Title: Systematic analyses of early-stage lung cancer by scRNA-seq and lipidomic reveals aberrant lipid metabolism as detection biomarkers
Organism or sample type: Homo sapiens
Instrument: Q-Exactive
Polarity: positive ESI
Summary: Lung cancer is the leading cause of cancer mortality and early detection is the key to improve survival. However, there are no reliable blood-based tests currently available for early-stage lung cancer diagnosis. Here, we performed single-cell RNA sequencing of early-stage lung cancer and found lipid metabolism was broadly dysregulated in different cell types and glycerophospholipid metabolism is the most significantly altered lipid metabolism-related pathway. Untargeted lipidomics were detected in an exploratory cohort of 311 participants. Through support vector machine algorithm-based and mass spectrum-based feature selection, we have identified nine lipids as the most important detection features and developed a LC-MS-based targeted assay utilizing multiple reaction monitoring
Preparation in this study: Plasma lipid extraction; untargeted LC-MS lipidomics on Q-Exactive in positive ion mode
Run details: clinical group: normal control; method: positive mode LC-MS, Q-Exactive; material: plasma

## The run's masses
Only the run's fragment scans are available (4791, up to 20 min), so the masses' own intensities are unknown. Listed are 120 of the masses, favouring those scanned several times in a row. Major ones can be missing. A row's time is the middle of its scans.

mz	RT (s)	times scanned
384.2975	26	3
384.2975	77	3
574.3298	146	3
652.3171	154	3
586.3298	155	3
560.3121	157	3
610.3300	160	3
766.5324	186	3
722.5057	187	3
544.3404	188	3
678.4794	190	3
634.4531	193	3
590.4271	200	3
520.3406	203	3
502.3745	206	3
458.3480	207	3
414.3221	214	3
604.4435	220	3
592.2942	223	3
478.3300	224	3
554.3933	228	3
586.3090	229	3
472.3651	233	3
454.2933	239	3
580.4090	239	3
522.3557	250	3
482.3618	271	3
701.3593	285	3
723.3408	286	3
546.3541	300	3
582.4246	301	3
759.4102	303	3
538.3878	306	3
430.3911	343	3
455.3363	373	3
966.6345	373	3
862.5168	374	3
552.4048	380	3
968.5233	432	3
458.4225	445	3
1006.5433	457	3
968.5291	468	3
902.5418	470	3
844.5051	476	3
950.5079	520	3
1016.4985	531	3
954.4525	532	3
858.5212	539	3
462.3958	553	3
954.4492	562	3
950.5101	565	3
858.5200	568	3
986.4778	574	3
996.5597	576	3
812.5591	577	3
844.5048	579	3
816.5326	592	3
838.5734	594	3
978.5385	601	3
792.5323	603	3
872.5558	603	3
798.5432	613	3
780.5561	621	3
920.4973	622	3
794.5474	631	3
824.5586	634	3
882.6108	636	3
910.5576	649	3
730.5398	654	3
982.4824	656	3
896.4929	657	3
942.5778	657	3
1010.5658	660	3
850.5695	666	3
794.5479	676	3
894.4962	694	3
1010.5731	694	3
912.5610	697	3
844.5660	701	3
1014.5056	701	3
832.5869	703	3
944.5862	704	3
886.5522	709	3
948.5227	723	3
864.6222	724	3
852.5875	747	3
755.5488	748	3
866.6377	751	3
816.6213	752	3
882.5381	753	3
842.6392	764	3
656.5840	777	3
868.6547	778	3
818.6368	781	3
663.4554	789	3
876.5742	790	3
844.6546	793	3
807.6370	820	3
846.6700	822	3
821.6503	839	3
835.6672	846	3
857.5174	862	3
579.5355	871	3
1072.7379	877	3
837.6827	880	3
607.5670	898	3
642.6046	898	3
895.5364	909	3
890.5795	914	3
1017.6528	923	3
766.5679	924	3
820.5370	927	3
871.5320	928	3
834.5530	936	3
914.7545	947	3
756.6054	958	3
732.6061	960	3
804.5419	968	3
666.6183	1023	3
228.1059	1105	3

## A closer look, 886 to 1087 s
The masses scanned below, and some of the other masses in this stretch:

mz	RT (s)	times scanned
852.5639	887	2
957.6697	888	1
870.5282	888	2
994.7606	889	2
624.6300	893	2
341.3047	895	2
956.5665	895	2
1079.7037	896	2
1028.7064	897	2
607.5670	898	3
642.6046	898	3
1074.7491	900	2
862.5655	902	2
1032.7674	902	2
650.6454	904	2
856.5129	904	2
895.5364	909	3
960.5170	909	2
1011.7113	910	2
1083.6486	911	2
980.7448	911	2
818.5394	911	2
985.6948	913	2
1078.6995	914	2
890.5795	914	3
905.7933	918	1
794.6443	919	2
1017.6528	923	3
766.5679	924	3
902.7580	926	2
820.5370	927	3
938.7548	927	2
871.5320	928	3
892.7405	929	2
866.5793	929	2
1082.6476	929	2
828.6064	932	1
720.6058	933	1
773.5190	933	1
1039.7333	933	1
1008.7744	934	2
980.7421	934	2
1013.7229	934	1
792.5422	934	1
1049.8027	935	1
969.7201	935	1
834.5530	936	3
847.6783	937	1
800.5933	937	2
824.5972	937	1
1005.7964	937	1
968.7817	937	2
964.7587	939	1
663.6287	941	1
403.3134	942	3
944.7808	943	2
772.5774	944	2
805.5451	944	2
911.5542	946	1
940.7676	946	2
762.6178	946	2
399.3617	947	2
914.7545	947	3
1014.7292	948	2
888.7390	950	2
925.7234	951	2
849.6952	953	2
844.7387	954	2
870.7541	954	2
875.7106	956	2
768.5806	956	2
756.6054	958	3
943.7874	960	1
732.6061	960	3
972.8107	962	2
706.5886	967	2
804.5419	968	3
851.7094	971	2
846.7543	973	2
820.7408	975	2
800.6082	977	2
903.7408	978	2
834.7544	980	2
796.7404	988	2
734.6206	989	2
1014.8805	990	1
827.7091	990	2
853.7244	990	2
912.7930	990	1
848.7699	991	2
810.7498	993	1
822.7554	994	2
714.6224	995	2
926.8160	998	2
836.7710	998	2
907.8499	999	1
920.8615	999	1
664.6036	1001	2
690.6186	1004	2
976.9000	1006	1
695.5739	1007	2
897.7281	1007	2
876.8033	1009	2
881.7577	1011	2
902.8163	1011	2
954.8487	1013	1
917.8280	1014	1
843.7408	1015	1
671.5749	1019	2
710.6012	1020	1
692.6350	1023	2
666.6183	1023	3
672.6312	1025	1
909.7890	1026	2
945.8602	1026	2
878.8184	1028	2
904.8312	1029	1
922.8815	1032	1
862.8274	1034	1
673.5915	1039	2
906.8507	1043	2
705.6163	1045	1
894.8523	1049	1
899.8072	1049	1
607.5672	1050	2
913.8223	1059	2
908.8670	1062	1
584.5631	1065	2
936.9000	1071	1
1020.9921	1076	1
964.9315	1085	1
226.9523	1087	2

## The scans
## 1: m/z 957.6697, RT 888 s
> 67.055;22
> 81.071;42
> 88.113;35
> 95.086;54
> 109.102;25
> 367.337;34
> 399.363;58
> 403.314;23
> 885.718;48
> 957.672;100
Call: Fragments with one fitting formula: 109.102 C8H13+, 95.086 C7H11+, 88.113 C5H14N+, 81.071 C6H9+, 67.055 C5H7+. No confident formula. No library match.

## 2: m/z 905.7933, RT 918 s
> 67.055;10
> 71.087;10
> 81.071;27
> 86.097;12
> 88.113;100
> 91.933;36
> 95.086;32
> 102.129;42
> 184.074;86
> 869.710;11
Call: Fragments with one fitting formula: 102.129 C6H16N+, 95.086 C7H11+, 88.113 C5H14N+, 86.097 C5H12N+, 81.071 C6H9+, 71.087 C5H11+, 67.055 C5H7+. No confident formula. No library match.

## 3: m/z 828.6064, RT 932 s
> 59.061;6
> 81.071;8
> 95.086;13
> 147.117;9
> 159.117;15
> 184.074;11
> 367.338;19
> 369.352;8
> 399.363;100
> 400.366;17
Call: Fragments with one fitting formula: 95.086 C7H11+, 81.071 C6H9+, 59.061 C2H7N2+. No confident formula. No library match.

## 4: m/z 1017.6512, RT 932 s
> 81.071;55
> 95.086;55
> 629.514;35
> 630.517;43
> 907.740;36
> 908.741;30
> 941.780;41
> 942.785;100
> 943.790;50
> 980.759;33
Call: Fragments with one fitting formula: 95.086 C7H11+, 81.071 C6H9+. No confident formula. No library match.

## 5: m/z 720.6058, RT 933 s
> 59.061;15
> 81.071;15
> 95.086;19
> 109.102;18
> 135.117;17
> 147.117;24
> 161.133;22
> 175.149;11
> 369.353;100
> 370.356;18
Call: Fragments with one fitting formula: 109.102 C8H13+, 95.086 C7H11+, 81.071 C6H9+, 59.061 C2H7N2+. No confident formula. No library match.

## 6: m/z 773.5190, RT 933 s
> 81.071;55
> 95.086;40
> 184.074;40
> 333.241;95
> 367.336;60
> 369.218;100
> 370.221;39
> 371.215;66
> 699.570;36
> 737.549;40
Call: Precursor loses HCl to 737.549. Fragments with one fitting formula: 95.086 C7H11+, 81.071 C6H9+. No confident formula. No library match.

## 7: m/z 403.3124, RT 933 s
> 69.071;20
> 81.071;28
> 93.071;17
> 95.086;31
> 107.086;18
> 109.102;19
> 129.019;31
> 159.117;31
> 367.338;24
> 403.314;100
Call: Precursor loses HCl to 367.338. Fragments with one fitting formula: 109.102 C8H13+, 107.086 C8H11+, 95.086 C7H11+, 93.071 C7H9+, 81.071 C6H9+, 69.071 C5H9+. No confident formula. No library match.

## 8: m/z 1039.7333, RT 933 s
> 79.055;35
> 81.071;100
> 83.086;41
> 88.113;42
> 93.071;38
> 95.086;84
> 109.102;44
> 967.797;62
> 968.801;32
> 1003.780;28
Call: Fragments with one fitting formula: 109.102 C8H13+, 95.086 C7H11+, 93.071 C7H9+, 88.113 C5H14N+, 83.086 C6H11+, 81.071 C6H9+, 79.055 C6H7+. No confident formula. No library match.

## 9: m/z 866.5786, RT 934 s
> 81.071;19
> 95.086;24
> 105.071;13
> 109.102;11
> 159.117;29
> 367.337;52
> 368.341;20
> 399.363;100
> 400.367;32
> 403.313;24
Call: Fragments with one fitting formula: 109.102 C8H13+, 105.071 C8H9+, 95.086 C7H11+, 81.071 C6H9+. No confident formula. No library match.

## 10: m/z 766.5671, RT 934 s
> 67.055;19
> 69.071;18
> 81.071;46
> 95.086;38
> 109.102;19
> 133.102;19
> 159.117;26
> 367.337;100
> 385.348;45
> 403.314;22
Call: Fragments with one fitting formula: 109.102 C8H13+, 95.086 C7H11+, 81.071 C6H9+, 69.071 C5H9+, 67.055 C5H7+. No confident formula. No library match.

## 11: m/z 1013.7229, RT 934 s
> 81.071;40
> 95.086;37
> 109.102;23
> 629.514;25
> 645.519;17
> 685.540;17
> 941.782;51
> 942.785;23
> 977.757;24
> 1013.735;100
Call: Precursor loses HCl to 977.757. Fragments with one fitting formula: 109.102 C8H13+, 95.086 C7H11+, 81.071 C6H9+. No confident formula. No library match.

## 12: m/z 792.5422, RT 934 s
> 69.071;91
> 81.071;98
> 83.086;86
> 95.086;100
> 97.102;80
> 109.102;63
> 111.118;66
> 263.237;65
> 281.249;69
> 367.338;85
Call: Fragments with one fitting formula: 111.118 C8H15+, 109.102 C8H13+, 97.102 C7H13+, 95.086 C7H11+, 83.086 C6H11+, 81.071 C6H9+, 69.071 C5H9+. No confident formula. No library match.

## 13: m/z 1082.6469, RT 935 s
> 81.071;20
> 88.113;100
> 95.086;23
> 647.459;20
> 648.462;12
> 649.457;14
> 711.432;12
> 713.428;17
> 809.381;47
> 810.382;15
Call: Fragments with one fitting formula: 95.086 C7H11+, 88.113 C5H14N+, 81.071 C6H9+. No confident formula. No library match.

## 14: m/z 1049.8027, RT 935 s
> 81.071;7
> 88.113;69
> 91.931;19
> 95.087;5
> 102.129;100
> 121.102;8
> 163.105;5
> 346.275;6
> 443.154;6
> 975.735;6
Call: Fragments with one fitting formula: 121.102 C9H13+, 102.129 C6H16N+, 95.087 C7H11+, 88.113 C5H14N+, 81.071 C6H9+. No confident formula. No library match.

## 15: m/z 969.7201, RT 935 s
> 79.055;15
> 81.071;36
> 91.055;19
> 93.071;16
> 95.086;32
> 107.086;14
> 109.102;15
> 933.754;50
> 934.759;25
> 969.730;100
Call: Precursor loses HCl to 933.754. Fragments with one fitting formula: 109.102 C8H13+, 107.086 C8H11+, 95.086 C7H11+, 93.071 C7H9+, 91.055 C7H7+, 81.071 C6H9+, 79.055 C6H7+. No confident formula. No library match.

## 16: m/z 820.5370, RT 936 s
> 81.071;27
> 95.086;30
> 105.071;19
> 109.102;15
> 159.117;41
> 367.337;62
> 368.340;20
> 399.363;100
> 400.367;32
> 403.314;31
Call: Fragments with one fitting formula: 109.102 C8H13+, 105.071 C8H9+, 95.086 C7H11+, 81.071 C6H9+. No confident formula. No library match.

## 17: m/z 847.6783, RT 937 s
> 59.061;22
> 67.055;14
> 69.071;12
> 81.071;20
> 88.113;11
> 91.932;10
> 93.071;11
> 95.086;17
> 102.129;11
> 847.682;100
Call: Ion formula probably C53H92NaO6+. Confidence 0.72.
Annotated peaks:
  847.682: C53H92NaO6+ (precursor)
  95.086: C7H11+
  93.071: C7H9+
  81.071: C6H9+
  69.071: C5H9+
  67.055: C5H7+

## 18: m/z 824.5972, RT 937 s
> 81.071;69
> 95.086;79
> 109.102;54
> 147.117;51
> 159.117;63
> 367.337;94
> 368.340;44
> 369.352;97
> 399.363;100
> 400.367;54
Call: Fragments with one fitting formula: 109.102 C8H13+, 95.086 C7H11+, 81.071 C6H9+. No confident formula. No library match.

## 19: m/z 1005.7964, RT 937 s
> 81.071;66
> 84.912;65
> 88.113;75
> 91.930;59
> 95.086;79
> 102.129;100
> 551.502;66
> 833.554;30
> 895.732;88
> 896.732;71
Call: Ion formula probably C65H106NaO6+. Another ion of the same compound would help confirm this.

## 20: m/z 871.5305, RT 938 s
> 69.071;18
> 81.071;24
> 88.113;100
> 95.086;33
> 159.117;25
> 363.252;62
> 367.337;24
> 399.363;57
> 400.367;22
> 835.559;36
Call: Precursor loses HCl to 835.559. Fragments with one fitting formula: 95.086 C7H11+, 88.113 C5H14N+, 81.071 C6H9+, 69.071 C5H9+. No confident formula. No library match.

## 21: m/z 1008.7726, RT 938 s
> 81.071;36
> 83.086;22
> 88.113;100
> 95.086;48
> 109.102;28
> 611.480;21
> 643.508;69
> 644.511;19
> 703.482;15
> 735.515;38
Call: Fragments with one fitting formula: 109.102 C8H13+, 95.086 C7H11+, 88.113 C5H14N+, 83.086 C6H11+, 81.071 C6H9+. No confident formula. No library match.

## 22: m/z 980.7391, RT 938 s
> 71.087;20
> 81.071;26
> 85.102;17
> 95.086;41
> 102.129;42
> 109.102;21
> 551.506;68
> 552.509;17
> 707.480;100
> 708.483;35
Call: Fragments with one fitting formula: 109.102 C8H13+, 102.129 C6H16N+, 95.086 C7H11+, 85.102 C6H13+, 81.071 C6H9+, 71.087 C5H11+. No confident formula. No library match.

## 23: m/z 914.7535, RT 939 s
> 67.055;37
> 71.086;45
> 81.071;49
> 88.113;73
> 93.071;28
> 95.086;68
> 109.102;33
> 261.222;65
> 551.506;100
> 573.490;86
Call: Fragments with one fitting formula: 109.102 C8H13+, 95.086 C7H11+, 93.071 C7H9+, 88.113 C5H14N+, 81.071 C6H9+, 71.086 C5H11+, 67.055 C5H7+. No confident formula. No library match.

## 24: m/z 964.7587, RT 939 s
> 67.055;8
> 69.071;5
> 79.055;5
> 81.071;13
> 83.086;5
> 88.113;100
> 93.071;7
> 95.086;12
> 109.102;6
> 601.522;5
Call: Fragments with one fitting formula: 109.102 C8H13+, 95.086 C7H11+, 93.071 C7H9+, 88.113 C5H14N+, 81.071 C6H9+, 69.071 C5H9+, 67.055 C5H7+. No confident formula. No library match.

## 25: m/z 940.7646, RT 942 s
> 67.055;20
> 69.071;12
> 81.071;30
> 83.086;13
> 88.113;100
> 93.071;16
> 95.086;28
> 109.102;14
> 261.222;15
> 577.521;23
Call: Fragments with one fitting formula: 109.102 C8H13+, 95.086 C7H11+, 93.071 C7H9+, 88.113 C5H14N+, 83.086 C6H11+, 81.071 C6H9+, 69.071 C5H9+, 67.055 C5H7+. No confident formula. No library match.

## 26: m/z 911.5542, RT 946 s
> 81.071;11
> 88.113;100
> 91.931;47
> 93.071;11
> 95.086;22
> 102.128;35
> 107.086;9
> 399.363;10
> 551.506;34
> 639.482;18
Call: Fragments with one fitting formula: 107.086 C8H11+, 102.128 C6H16N+, 95.086 C7H11+, 93.071 C7H9+, 88.113 C5H14N+, 81.071 C6H9+. No confident formula. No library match.

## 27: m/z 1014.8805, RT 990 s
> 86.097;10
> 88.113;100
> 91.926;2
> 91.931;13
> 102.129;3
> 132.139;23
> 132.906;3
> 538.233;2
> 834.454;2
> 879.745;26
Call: Fragments with one fitting formula: 132.139 C7H18NO+, 88.113 C5H14N+, 86.097 C5H12N+. No confident formula. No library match.

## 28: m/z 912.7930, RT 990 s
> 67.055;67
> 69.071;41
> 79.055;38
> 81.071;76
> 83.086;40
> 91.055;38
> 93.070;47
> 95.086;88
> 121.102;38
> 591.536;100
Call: Fragments with one fitting formula: 121.102 C9H13+, 95.086 C7H11+, 93.070 C7H9+, 91.055 C7H7+, 83.086 C6H11+, 81.071 C6H9+, 79.055 C6H7+, 69.071 C5H9+, 67.055 C5H7+. No confident formula. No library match.

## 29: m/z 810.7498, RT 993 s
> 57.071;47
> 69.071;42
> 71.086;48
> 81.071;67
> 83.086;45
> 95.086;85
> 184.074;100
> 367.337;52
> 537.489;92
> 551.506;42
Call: Fragments with one fitting formula: 95.086 C7H11+, 83.086 C6H11+, 81.071 C6H9+, 71.086 C5H11+, 69.071 C5H9+, 57.071 C4H9+. No confident formula. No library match.

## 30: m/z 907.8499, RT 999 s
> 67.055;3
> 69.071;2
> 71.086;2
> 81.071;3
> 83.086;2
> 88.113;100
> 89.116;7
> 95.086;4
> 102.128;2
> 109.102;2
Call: Ion formula probably C56H111N2O6+. Another ion of the same compound would help confirm this. Confidence 0.78.
Annotated peaks:
  95.086: C7H11+
  88.113: C5H14N+

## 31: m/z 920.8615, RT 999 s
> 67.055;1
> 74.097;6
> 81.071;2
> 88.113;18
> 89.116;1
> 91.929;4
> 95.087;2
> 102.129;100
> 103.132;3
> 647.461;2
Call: Ion formula probably C58H114NO6+. Confidence 0.84.

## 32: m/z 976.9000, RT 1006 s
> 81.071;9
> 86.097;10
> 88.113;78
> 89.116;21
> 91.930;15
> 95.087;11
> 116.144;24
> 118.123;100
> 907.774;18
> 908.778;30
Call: Fragments with one fitting formula: 118.123 C6H16NO+, 116.144 C7H18N+, 95.087 C7H11+, 88.113 C5H14N+, 86.097 C5H12N+, 81.071 C6H9+. No confident formula. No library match.

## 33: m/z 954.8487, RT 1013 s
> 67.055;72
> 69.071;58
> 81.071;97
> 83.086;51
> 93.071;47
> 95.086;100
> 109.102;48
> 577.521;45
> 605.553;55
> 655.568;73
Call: Ion formula C61H112NO6+; adduct and structure open. Confidence 1.00. Likely class: Glycerolipids.
Annotated peaks:
  655.568: C43H75O4+
  605.553: C39H73O4+
  577.521: C37H69O4+
  109.102: C8H13+
  95.086: C7H11+
  93.071: C7H9+
  83.086: C6H11+
  81.071: C6H9+
  69.071: C5H9+
  67.055: C5H7+

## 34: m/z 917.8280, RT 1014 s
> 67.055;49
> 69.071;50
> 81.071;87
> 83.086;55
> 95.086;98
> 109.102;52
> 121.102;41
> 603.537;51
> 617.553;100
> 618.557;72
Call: Ion formula C57H109N2O6+; adduct and structure open. Another ion of the same compound would help confirm this. Confidence 0.92.
Annotated peaks:
  121.102: C9H13+
  109.102: C8H13+
  95.086: C7H11+
  83.086: C6H11+
  81.071: C6H9+
  69.071: C5H9+
  67.055: C5H7+

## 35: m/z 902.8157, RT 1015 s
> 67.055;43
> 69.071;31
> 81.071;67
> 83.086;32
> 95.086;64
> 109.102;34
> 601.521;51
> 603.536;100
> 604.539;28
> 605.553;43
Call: Ion formula C57H108NO6+; adduct and structure open. Confidence 1.00.
Annotated peaks:
  605.553: C39H73O4+
  603.536: C39H71O4+
  601.521: C39H69O4+
  109.102: C8H13+
  95.086: C7H11+
  83.086: C6H11+
  81.071: C6H9+
  69.071: C5H9+
  67.055: C5H7+

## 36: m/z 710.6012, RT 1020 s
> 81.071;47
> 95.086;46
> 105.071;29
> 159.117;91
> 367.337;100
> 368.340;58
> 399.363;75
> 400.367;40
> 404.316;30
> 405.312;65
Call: Fragments with one fitting formula: 105.071 C8H9+, 95.086 C7H11+, 81.071 C6H9+. No confident formula. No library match.

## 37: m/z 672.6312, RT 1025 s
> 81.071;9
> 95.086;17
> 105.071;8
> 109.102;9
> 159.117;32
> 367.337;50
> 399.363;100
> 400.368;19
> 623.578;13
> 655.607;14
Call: Likely formula C44H78O3 ([M+NH4]+, ion C44H82NO3+). Confidence 0.99. Likely class: Steroids and steroid derivatives.
Annotated peaks:
  655.607: C44H79O3+ (NH3 lost)
  623.578: C43H75O2+
  399.363: C28H47O+
  367.337: C27H43+
  159.117: C12H15+
  109.102: C8H13+
  105.071: C8H9+
  95.086: C7H11+
  81.071: C6H9+
Structure candidates for C44H78O3 [M+NH4]+, most likely first:
  CCCCCCCCCCCCCCCC(=O)OC1CCC2(C)C(=CC(OC)C3C2CCC2(C)C(C(C)CCCC(C)C)CCC32)C1 (in silico): 11%
  CCCCCCCCCCCCCCCC(=O)OC1C=C2C(OC)CC3C(CCC4(C)C(C(C)CCCC(C)C)CCC34)C2(C)CC1 (in silico): 3%
  not listed: 86%

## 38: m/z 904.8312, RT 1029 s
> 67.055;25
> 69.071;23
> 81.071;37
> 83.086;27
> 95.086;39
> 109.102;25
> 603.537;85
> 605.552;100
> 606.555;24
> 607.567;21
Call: Ion formula C57H110NO6+; adduct and structure open. Confidence 1.00. Likely class: Glycerolipids.
Annotated peaks:
  607.567: C39H75O4+
  605.552: C39H73O4+
  603.537: C39H71O4+
  109.102: C8H13+
  95.086: C7H11+
  83.086: C6H11+
  81.071: C6H9+
  69.071: C5H9+
  67.055: C5H7+

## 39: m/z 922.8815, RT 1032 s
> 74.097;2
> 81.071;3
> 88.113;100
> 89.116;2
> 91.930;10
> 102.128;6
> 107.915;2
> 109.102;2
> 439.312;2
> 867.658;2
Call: Ion formula C58H116NO6+; adduct and structure open. Confidence 0.97. Likely class: Glycerolipids.

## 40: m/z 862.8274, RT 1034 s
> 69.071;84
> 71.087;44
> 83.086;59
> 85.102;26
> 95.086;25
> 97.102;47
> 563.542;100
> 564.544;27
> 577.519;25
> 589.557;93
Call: Ion formula C55H108NO5+; adduct and structure open. Confidence 1.00. Likely class: Glycerolipids.
Annotated peaks:
  589.557: C39H73O3+
  577.519: C37H69O4+
  563.542: C37H71O3+
  97.102: C7H13+
  95.086: C7H11+
  85.102: C6H13+
  83.086: C6H11+
  71.087: C5H11+
  69.071: C5H9+

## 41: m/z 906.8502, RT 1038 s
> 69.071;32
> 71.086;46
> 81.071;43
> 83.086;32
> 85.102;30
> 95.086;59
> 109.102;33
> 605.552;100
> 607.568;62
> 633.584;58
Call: Ion formula C57H112NO6+; adduct and structure open. Confidence 1.00. Likely class: Glycerolipids.
Annotated peaks:
  633.584: C41H77O4+
  607.568: C39H75O4+
  605.552: C39H73O4+
  109.102: C8H13+
  95.086: C7H11+
  85.102: C6H13+
  83.086: C6H11+
  81.071: C6H9+
  71.086: C5H11+
  69.071: C5H9+

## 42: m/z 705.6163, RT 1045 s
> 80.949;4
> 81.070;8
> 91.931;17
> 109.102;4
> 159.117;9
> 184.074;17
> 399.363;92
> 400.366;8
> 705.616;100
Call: Likely formula C46H82O3 ([M+Na]+, ion C46H82NaO3+). Another ion of the same compound would help confirm this. Confidence 0.91.
Annotated peaks:
  705.616: C46H82NaO3+ (precursor)
  159.117: C12H15+
  109.102: C8H13+
  81.070: C6H9+

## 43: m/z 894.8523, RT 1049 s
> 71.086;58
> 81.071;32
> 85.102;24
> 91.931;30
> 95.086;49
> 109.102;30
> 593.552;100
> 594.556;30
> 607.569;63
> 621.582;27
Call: Ion formula C56H112NO6+; adduct and structure open. Confidence 1.00. Likely class: Glycerolipids.
Annotated peaks:
  621.582: C40H77O4+
  607.569: C39H75O4+
  593.552: C38H73O4+
  109.102: C8H13+
  95.086: C7H11+
  85.102: C6H13+
  81.071: C6H9+
  71.086: C5H11+

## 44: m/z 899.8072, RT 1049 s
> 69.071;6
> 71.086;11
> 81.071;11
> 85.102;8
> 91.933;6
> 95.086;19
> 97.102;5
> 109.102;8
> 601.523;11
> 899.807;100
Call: Ion formula probably C56H108NaO6+.
Annotated peaks:
  899.807: C56H108NaO6+ (precursor)
  601.523: C37H70NaO4+
  109.102: C8H13+
  97.102: C7H13+
  95.086: C7H11+
  85.102: C6H13+
  81.071: C6H9+
  71.086: C5H11+
  69.071: C5H9+

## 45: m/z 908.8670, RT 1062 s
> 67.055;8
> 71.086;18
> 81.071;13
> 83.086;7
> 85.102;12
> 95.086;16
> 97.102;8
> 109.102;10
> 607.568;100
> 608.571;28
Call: Ion formula C57H114NO6+; adduct and structure open. Confidence 1.00. Likely class: Glycerolipids.
Annotated peaks:
  607.568: C39H75O4+
  109.102: C8H13+
  97.102: C7H13+
  95.086: C7H11+
  85.102: C6H13+
  83.086: C6H11+
  81.071: C6H9+
  71.086: C5H11+
  67.055: C5H7+

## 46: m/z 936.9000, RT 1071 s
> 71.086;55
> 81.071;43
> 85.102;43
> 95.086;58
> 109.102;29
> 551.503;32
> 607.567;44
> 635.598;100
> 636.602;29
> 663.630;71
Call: Ion formula C59H118NO6+; adduct and structure open. Confidence 0.98. Likely class: Glycerolipids.
Annotated peaks:
  663.630: C43H83O4+
  635.598: C41H79O4+
  607.567: C39H75O4+
  551.503: C35H67O4+
  109.102: C8H13+
  95.086: C7H11+
  85.102: C6H13+
  81.071: C6H9+
  71.086: C5H11+

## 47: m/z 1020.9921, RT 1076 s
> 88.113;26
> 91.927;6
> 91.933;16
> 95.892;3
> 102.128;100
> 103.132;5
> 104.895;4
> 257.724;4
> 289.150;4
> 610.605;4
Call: Ion formula probably C65H130NO6+. Confidence 0.85.

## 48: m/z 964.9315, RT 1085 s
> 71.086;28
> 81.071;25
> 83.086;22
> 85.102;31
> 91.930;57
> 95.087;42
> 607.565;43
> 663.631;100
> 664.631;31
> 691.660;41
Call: Ion formula C61H122NO6+; adduct and structure open. Confidence 0.99.
Annotated peaks:
  691.660: C45H87O4+
  664.631: C42H82NO4+
  663.631: C43H83O4+
  607.565: C39H75O4+
  95.087: C7H11+
  85.102: C6H13+
  83.086: C6H11+
  81.071: C6H9+
  71.086: C5H11+

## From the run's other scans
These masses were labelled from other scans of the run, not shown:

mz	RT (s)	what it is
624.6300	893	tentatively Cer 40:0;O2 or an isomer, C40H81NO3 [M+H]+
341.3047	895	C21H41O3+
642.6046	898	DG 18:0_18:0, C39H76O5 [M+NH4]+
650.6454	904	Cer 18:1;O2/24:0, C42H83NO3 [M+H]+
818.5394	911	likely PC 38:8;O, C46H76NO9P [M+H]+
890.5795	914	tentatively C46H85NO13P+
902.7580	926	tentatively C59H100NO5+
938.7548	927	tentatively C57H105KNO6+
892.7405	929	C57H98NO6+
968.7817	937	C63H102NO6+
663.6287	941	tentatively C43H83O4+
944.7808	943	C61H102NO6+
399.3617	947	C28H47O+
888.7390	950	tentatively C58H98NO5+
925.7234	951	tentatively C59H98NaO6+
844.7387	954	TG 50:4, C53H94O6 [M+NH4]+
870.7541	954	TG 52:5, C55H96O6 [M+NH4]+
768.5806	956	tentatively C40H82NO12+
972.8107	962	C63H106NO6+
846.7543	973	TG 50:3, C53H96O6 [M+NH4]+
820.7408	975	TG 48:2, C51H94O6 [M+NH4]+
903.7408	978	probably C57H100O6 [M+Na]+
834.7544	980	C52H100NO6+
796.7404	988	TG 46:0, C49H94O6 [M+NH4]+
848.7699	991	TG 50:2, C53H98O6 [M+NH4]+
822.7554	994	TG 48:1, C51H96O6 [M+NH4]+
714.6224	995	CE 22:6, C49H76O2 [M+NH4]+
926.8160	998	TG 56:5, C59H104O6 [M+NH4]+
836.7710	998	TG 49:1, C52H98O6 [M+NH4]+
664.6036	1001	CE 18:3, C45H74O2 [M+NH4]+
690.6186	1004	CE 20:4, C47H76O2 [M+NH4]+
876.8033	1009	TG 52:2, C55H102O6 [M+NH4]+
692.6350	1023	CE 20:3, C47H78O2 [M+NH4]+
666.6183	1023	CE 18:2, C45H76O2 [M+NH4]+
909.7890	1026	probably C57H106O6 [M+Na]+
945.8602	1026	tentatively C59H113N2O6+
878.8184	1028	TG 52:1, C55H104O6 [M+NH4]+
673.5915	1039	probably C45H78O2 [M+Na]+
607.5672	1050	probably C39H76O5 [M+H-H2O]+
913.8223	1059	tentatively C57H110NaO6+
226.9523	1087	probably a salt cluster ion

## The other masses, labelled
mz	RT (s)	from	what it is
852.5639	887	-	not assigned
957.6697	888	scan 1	not assigned
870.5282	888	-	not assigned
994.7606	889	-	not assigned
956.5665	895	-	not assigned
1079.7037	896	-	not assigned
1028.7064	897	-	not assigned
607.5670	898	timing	probably [M+H-H2O]+ of the molecule that gives 642.6046 (DG 18:0_18:0)
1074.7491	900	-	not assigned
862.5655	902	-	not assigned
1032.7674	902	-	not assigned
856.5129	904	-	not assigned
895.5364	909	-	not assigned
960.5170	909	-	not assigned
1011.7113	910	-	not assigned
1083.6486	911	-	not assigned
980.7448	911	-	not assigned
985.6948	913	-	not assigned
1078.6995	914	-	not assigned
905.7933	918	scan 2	not assigned
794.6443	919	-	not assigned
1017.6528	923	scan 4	not assigned
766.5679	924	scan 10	not assigned
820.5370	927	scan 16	not assigned
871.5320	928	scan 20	not assigned
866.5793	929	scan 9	not assigned
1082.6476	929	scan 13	not assigned
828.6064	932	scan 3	not assigned
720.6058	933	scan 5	not assigned
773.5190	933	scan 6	not assigned
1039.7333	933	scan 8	not assigned
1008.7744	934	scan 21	not assigned
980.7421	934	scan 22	not assigned
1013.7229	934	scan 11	not assigned
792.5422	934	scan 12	not assigned
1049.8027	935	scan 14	not assigned
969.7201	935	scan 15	not assigned
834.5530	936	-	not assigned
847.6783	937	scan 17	tentatively C53H92NaO6+
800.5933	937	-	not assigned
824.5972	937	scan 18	not assigned
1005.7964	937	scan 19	tentatively C65H106NaO6+
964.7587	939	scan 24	not assigned
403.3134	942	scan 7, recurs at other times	not assigned (perhaps background, or a peak's tail)
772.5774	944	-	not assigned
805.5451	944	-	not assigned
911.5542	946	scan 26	not assigned
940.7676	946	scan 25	not assigned
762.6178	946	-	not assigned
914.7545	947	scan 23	not assigned
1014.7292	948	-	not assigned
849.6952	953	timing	probably [M+Na]+ of the molecule that gives 844.7387 (TG 50:4)
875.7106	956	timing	probably [M+Na]+ of the molecule that gives 870.7541 (TG 52:5)
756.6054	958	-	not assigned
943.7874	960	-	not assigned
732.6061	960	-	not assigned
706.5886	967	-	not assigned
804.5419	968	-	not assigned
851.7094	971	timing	probably [M+Na]+ of the molecule that gives 846.7543 (TG 50:3)
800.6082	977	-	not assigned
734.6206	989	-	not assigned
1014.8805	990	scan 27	not assigned
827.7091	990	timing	probably [M+Na]+ of the molecule that gives 822.7554 (TG 48:1)
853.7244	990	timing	probably [M+Na]+ of the molecule that gives 848.7699 (TG 50:2)
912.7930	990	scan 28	not assigned
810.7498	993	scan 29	not assigned
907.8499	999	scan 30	tentatively C56H111N2O6+
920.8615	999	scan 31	tentatively C58H114NO6+
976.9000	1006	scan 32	not assigned
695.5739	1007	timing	probably [M+Na]+ of the molecule that gives 690.6186 (CE 20:4)
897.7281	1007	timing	probably [M+K]+ of the molecule that gives 876.8033 (TG 52:2)
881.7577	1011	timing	probably [M+Na]+ of the molecule that gives 876.8033 (TG 52:2)
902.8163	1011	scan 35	C57H108NO6+
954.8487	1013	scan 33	C61H112NO6+
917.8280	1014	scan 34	probably C57H109N2O6+
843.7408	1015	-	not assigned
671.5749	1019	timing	probably [M+Na]+ of the molecule that gives 666.6183 (CE 18:2)
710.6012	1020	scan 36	not assigned
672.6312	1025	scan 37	probably C44H78O3 [M+NH4]+
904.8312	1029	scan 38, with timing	probably [M+NH4]+ of the molecule that gives 909.7890 (C57H106O6)
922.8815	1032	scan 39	C58H116NO6+
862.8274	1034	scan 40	C55H108NO5+
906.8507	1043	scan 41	C57H112NO6+
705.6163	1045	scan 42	probably C46H82O3 [M+Na]+
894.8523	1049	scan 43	C56H112NO6+
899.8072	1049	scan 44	tentatively C56H108NaO6+
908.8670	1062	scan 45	C57H114NO6+
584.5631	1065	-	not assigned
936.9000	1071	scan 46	C59H118NO6+
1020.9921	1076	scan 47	tentatively C65H130NO6+
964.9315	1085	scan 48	C61H122NO6+

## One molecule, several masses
- At 898 s, 2 masses probably come from one molecule, DG 18:0_18:0 (C39H76O5): 642.6046 [M+NH4]+ and 607.5670 [M+H-H2O]+.
- At 954 s, 2 masses probably come from one molecule, TG 50:4 (C53H94O6): 844.7387 [M+NH4]+ and 849.6952 [M+Na]+.
- At 954 s, 2 masses probably come from one molecule, TG 52:5 (C55H96O6): 870.7541 [M+NH4]+ and 875.7106 [M+Na]+.
- At 973 s, 2 masses probably come from one molecule, TG 50:3 (C53H96O6): 846.7543 [M+NH4]+ and 851.7094 [M+Na]+.
- At 991 s, 2 masses probably come from one molecule, TG 50:2 (C53H98O6): 848.7699 [M+NH4]+ and 853.7244 [M+Na]+.
- At 994 s, 2 masses probably come from one molecule, TG 48:1 (C51H96O6): 822.7554 [M+NH4]+ and 827.7091 [M+Na]+.
- At 1004 s, 2 masses probably come from one molecule, CE 20:4 (C47H76O2): 690.6186 [M+NH4]+ and 695.5739 [M+Na]+.
- At 1009 s, 3 masses probably come from one molecule, TG 52:2 (C55H102O6): 876.8033 [M+NH4]+, 881.7577 [M+Na]+ and 897.7281 [M+K]+.
- At 1023 s, 2 masses probably come from one molecule, CE 18:2 (C45H76O2): 666.6183 [M+NH4]+ and 671.5749 [M+Na]+.
- At 1026 s, 2 masses probably come from one molecule, C57H106O6: 909.7890 [M+Na]+ and 904.8312 [M+NH4]+.